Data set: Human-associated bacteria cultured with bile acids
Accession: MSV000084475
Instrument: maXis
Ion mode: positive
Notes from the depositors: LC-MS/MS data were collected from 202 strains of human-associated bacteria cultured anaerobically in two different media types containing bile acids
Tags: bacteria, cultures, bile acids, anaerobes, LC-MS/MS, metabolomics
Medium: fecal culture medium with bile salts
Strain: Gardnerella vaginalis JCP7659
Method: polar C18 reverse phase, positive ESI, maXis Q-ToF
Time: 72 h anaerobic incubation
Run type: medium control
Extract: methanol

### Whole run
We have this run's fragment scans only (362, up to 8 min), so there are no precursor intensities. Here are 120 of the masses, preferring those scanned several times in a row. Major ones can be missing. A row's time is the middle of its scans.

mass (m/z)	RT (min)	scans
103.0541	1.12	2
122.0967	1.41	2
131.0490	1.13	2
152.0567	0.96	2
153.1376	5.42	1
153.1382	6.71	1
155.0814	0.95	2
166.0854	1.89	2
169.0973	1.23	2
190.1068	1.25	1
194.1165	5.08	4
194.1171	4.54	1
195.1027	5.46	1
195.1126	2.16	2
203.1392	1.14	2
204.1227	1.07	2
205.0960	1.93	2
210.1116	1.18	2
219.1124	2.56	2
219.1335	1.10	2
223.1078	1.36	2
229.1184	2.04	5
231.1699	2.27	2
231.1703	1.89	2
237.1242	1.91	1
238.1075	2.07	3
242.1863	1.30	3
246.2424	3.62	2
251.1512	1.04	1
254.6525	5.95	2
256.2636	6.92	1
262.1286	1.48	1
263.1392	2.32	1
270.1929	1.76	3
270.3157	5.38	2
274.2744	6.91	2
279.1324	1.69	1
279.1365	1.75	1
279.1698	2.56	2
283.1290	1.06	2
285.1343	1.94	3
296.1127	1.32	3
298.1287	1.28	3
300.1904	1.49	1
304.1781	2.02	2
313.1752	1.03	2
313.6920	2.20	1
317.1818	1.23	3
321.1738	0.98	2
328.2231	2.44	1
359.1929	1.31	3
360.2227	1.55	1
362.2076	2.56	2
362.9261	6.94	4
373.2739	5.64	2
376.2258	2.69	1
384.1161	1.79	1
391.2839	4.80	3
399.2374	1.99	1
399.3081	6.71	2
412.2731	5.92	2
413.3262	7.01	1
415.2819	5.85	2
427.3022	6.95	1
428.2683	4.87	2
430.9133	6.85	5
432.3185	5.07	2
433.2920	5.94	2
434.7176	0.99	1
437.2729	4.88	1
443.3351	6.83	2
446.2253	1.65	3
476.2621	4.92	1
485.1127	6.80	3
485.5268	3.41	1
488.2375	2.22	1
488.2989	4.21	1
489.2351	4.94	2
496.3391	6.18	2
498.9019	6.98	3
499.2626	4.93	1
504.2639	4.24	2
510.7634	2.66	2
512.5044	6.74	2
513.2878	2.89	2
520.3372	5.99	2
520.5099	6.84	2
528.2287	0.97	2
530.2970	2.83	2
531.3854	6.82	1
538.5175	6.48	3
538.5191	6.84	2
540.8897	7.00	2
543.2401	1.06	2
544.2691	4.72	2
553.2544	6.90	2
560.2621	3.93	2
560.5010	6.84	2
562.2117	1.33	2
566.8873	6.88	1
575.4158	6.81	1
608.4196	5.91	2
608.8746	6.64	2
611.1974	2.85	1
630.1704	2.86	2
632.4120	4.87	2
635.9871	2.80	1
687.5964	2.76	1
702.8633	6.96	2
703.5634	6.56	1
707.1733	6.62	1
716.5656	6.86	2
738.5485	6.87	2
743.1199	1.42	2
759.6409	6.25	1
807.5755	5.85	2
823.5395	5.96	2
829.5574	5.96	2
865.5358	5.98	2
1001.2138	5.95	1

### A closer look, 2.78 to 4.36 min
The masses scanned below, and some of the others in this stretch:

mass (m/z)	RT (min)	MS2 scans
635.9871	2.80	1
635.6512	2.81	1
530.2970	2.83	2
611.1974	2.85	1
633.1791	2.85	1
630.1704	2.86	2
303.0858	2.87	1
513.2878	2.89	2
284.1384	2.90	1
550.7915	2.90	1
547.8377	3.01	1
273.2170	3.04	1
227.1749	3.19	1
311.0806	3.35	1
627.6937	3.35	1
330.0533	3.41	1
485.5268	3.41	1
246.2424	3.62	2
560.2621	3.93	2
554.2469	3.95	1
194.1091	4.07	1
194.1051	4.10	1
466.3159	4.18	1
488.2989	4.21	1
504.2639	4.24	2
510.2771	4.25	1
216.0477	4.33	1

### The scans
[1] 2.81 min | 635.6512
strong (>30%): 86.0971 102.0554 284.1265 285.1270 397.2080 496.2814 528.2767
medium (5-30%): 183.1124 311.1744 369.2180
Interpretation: Fragments with one fitting formula: 102.0554 C4H8NO2+, 86.0971 C5H12N+.

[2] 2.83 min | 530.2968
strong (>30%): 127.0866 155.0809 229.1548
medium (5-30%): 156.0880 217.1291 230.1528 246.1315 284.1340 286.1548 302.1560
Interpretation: Best ion formula, uncertain: C27H40N5O6+. (p = 0.77).
Structure candidates for C27H39N5O6 [M+H]+, most likely first: 0.14 CCC(C)C(NC(=O)C1CCCN1C(=O)C(Cc1ccccc1)NC(=O)C1CCCN1C(=O)CN)C(=O)O | 0.08 CC(C)CC(NC(=O)C1CCCN1C(=O)C(Cc1ccccc1)NC(=O)C1CCCN1C(=O)CN)C(=O)O | 0.04 CCC(C)C(NC(=O)C1CCCN1C(=O)CNC(=O)C1CCCN1C(=O)C(N)Cc1ccccc1)C(=O)O | 0.04 CC=C(NC(=O)C(C)N)C(=O)NC(Cc1ccccc1)C(=O)N1CCCC1C(=O)NC(CC(C)C)C(=O)O (in silico) | 0.70 none of these
Peaks: 127.0866 = C6H11N2O+ | 155.0809 = C7H11N2O2+ | 156.0880 = C5H10N5O+ | 217.1291 = C8H17N4O3+ | 229.1548 = C11H21N2O3+ | 284.1340 = C11H18N5O4+ | 286.1548 = C16H20N3O2+

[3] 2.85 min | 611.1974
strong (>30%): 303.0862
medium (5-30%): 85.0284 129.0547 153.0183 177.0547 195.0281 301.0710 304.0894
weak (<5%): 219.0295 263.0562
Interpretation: Tentatively Hesperidin, COc1ccc(C2CC(=O)c3c(O)cc(OC4OC(COC5OC(C)C(O)C(O)C5O)C(O)C(O)C4O)cc3O2)cc1O or a related isomer (C28H34O15, [M+H]+). (p = 0.52).
Peaks: 85.0284 = C4H5O2+ | 129.0547 = C6H9O3+ | 153.0183 = C7H5O4+ | 177.0547 = C10H9O3+ | 195.0281 = C9H7O5+ | 263.0562 = C13H11O6+ | 301.0710 = C16H13O6+ | 303.0862 = C16H15O6+

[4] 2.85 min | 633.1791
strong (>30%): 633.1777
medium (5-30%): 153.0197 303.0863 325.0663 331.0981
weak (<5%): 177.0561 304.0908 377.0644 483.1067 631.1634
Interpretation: Appears at about the same time as scan 3, and together they fit one molecule, C28H34O15, as [M+H]+ there and [M+Na]+ here. Tentatively Hesperidin, COc1ccc(C2CC(=O)c3c(O)cc(OC4OC(COC5OC(C)C(O)C(O)C5O)C(O)C(O)C4O)cc3O2)cc1O or a related isomer (C28H34O15, [M+Na]+). (p = 0.56).
Structure candidates for C28H34O15 [M+Na]+, most likely first: 0.10 Hesperidin, COc1ccc(C2CC(=O)c3c(O)cc(OC4OC(COC5OC(C)C(O)C(O)C5O)C(O)C(O)C4O)cc3O2)cc1O | 0.07 Neohesperidin, COc1ccc(C2CC(=O)c3c(O)cc(OC4OC(CO)C(O)C(O)C4OC4OC(C)C(O)C(O)C4O)cc3O2)cc1O | 0.04 Clematin, COc1cc(C2CC(=O)c3c(O)cc(OC4OC(COC5OC(C)C(O)C(O)C5O)C(O)C(O)C4O)cc3O2)ccc1O | 0.03 COc1cc(O)cc(C2CC(=O)c3c(O)cc(OC4OC(CO)C(O)C(O)C4OC4OC(C)C(O)C(O)C4O)cc3O2)c1 | 0.76 none of these
Peaks: 303.0863 = C16H15O6+ | 377.0644 = C19H14NaO7+ | 633.1777 = C28H34NaO15+ (precursor)

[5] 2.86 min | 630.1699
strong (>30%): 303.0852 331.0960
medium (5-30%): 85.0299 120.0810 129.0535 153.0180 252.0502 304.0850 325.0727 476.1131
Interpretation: Fragments with one fitting formula: 120.0810 C8H10N+.

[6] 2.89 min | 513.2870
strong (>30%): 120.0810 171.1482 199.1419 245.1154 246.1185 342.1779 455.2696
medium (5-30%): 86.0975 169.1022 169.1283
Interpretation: Fragments with one fitting formula: 120.0810 C8H10N+.

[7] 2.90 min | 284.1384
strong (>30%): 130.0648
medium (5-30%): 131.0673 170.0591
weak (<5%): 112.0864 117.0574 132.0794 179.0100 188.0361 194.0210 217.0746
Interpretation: cyclo(L-Trp-L-Pro), O=C1NC(Cc2c[nH]c3ccccc23)C(=O)N2CCCC12 or a close isomer (C16H17N3O2, [M+H]+). (p = 0.91). Class: Carboxylic acids and derivatives. A better scan would help confirm this.
Peaks: 130.0648 = C9H8N+ | 170.0591 = C11H8NO+

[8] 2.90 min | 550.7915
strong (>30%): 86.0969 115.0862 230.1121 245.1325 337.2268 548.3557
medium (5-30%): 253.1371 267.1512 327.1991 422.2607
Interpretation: Fragments with one fitting formula: 115.0862 C5H11N2O+, 86.0969 C5H12N+.

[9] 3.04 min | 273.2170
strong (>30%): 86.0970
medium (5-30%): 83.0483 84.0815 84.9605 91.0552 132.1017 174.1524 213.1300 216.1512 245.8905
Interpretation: Best ion formula, uncertain: C14H29N2O3+. (p = 0.55).
Structure candidates for C14H28N2O3 [M+H]+, most likely first: 0.04 3-methyl-2-(4-methylhexan-2-ylcarbamoylamino)pentanoic acid, CCC(C)CC(C)NC(=O)NC(C(=O)O)C(C)CC | 0.04 2-(3-ethylpentan-2-ylcarbamoylamino)-3-methylpentanoic acid, CCC(C)C(NC(=O)NC(C)C(CC)CC)C(=O)O | 0.03 2-(heptan-2-ylcarbamoylamino)-3-methylpentanoic acid, CCCCCC(C)NC(=O)NC(C(=O)O)C(C)CC | 0.89 none of these
Peaks: 83.0483 = C5H7O+ | 84.0815 = C5H10N+ | 86.0970 = C5H12N+ | 91.0552 = C7H7+ | 132.1017 = C6H14NO2+

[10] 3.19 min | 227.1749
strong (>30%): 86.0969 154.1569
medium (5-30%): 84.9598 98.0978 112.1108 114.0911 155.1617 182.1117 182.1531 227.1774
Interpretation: Best ion formula, uncertain: C12H23N2O2+. (p = 0.89). Class: Carboxylic acids and derivatives.
Peaks: 86.0969 = C5H12N+ | 114.0911 = C6H12NO+ | 182.1531 = C11H20NO+ | 227.1774 = C12H23N2O2+ (precursor)

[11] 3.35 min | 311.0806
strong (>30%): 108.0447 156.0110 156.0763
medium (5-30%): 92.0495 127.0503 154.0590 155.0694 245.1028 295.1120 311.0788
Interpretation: Likely Sulfadimethoxine, COc1cc(NS(=O)(=O)c2ccc(N)cc2)nc(OC)n1 (C12H14N4O4S, [M+H]+). (p = 0.76).
Structure candidates for C12H14N4O4S [M+H]+, most likely first: 0.76 Sulfadimethoxine, COc1cc(NS(=O)(=O)c2ccc(N)cc2)nc(OC)n1 | 0.09 sulphamoprine, COc1cc(OC)nc(NS(=O)(=O)c2ccc(N)cc2)n1 | 0.05 Sulfadoxine, COc1ncnc(NS(=O)(=O)c2ccc(N)cc2)c1OC | 0.10 none of these
Peaks: 92.0495 = C6H6N+ (piece *c1ccc(N)cc1) | 108.0447 = C6H6NO+ | 127.0503 = C5H7N2O2+ | 155.0694 = C8H11O3+ | 156.0110 = C6H6NO2S+ (piece *S(=O)(=O)c1ccc(N)cc1) | 156.0763 = C6H10N3O2+ (piece *Nc1cc(OC)nc(OC)n1) | 245.1028 = C12H13N4O2+ | 311.0788 = C12H15N4O4S+ (precursor)

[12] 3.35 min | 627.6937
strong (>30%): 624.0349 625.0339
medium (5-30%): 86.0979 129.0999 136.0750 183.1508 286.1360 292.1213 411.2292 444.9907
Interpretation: Not annotated.

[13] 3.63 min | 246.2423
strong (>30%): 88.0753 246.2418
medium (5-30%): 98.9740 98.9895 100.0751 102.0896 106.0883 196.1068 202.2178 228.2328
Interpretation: Ion formula C14H32NO2+; adduct and structure open. (p = 0.98).
Peaks: 88.0753 = C4H10NO+ | 100.0751 = C5H10NO+ | 228.2328 = C14H30NO+ | 246.2418 = C14H32NO2+ (precursor)

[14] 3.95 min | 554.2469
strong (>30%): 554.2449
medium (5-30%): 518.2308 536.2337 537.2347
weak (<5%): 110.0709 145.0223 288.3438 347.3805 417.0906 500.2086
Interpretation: Fragments with one fitting formula: 110.0709 C5H8N3+.

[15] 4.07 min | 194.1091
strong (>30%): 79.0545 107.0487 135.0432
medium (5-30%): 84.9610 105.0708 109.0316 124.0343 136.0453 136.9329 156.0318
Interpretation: Not annotated.

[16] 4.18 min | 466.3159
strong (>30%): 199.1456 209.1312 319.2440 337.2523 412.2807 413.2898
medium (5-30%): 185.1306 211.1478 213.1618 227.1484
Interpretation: C26H44NO6+; most likely C26H40O6 as [M+NH4]+. No structure assigned. (p = 0.77). Class: Steroids and steroid derivatives.
Structure candidates for C26H43NO6 [M+H]+, most likely first: 0.04 CC(CCC(=O)NCC(=O)O)C1CCC2C3CC(O)C4CC(O)CCC4(C)C3CC(O)C12C | 0.04 CC(CCC(=O)NCC(=O)O)C1CCC2C3CC(O)C4C(O)CCCC4(C)C3CC(O)C12C | 0.03 CC(CCC(=O)NCC(=O)O)C1CCC2C3(O)CCC4CC(O)CCC4(C)C3CC(O)C12C | 0.89 none of these
Peaks: 209.1312 = C16H17+ | 211.1478 = C16H19+ | 337.2523 = C24H33O+ | 412.2807 = C23H40O6+• | 413.2898 = C23H41O6+

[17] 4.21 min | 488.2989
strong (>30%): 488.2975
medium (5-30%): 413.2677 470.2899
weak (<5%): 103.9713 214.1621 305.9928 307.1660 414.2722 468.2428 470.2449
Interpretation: Tentatively glycocholic acid, CC(CCC(=O)NCC(=O)O)C1CCC2C3C(O)CC4CC(O)CCC4(C)C3CC(O)C12C or a related isomer (C26H43NO6, [M+Na]+). (p = 0.59). Class: Steroids and steroid derivatives.
Peaks: 470.2899 = C26H41NNaO5+ | 488.2975 = C26H43NNaO6+ (precursor)

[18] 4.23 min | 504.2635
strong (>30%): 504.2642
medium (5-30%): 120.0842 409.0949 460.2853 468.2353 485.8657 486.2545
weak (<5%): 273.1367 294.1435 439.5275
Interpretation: Mass differences fit H2O to 486.2545.

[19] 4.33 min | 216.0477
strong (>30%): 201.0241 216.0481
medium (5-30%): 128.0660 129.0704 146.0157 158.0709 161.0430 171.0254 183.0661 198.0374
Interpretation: C12H10NOS+; most likely C12H9NOS as [M+H]+. No structure assigned. A better scan would help confirm this. (p = 0.77).
Peaks: 129.0704 = C10H9+ | 171.0254 = C11H7S+ | 198.0374 = C12H8NS+ | 201.0241 = C11H7NOS+• | 216.0481 = C12H10NOS+ (precursor)

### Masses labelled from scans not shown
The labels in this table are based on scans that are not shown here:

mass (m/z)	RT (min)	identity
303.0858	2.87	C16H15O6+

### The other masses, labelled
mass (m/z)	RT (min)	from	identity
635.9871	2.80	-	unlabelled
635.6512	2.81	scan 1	unlabelled
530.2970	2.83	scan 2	tentatively C27H40N5O6+
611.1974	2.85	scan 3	tentatively Hesperidin or an isomer, C28H34O15 [M+H]+
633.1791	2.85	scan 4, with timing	probably [M+Na]+ of the molecule that gives 611.1974 (tentatively Hesperidin or an isomer)
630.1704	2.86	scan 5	unlabelled
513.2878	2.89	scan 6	unlabelled
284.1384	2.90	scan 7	likely cyclo(L-Trp-L-Pro) or an isomer, C16H17N3O2 [M+H]+
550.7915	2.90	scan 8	unlabelled
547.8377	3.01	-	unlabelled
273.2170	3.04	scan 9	tentatively C14H29N2O3+
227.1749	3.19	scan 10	tentatively C12H23N2O2+
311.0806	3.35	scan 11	likely Sulfadimethoxine, C12H14N4O4S [M+H]+, often an added standard
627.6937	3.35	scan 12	unlabelled
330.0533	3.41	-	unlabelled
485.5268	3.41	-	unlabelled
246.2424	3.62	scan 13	C14H32NO2+
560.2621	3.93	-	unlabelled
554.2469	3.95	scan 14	unlabelled
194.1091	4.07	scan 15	unlabelled
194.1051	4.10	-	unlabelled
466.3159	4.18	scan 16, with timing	probably [M+H]+ of the molecule that gives 488.2989 (tentatively glycocholic acid or an isomer)
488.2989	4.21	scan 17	tentatively glycocholic acid or an isomer, C26H43NO6 [M+Na]+
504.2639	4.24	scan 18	unlabelled
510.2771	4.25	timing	probably [M+2Na-H]+ of the molecule that gives 488.2989 (tentatively glycocholic acid or an isomer)
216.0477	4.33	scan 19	probably C12H9NOS [M+H]+

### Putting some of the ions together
- At 2.85 min, 2 masses probably come from one molecule, tentatively Hesperidin or an isomer (C28H34O15): 611.1974 [M+H]+ and 633.1791 [M+Na]+.
- At 4.21 min, 3 masses probably come from one molecule, tentatively glycocholic acid or an isomer (C26H43NO6): 488.2989 [M+Na]+, 466.3159 [M+H]+ and 510.2771 [M+2Na-H]+.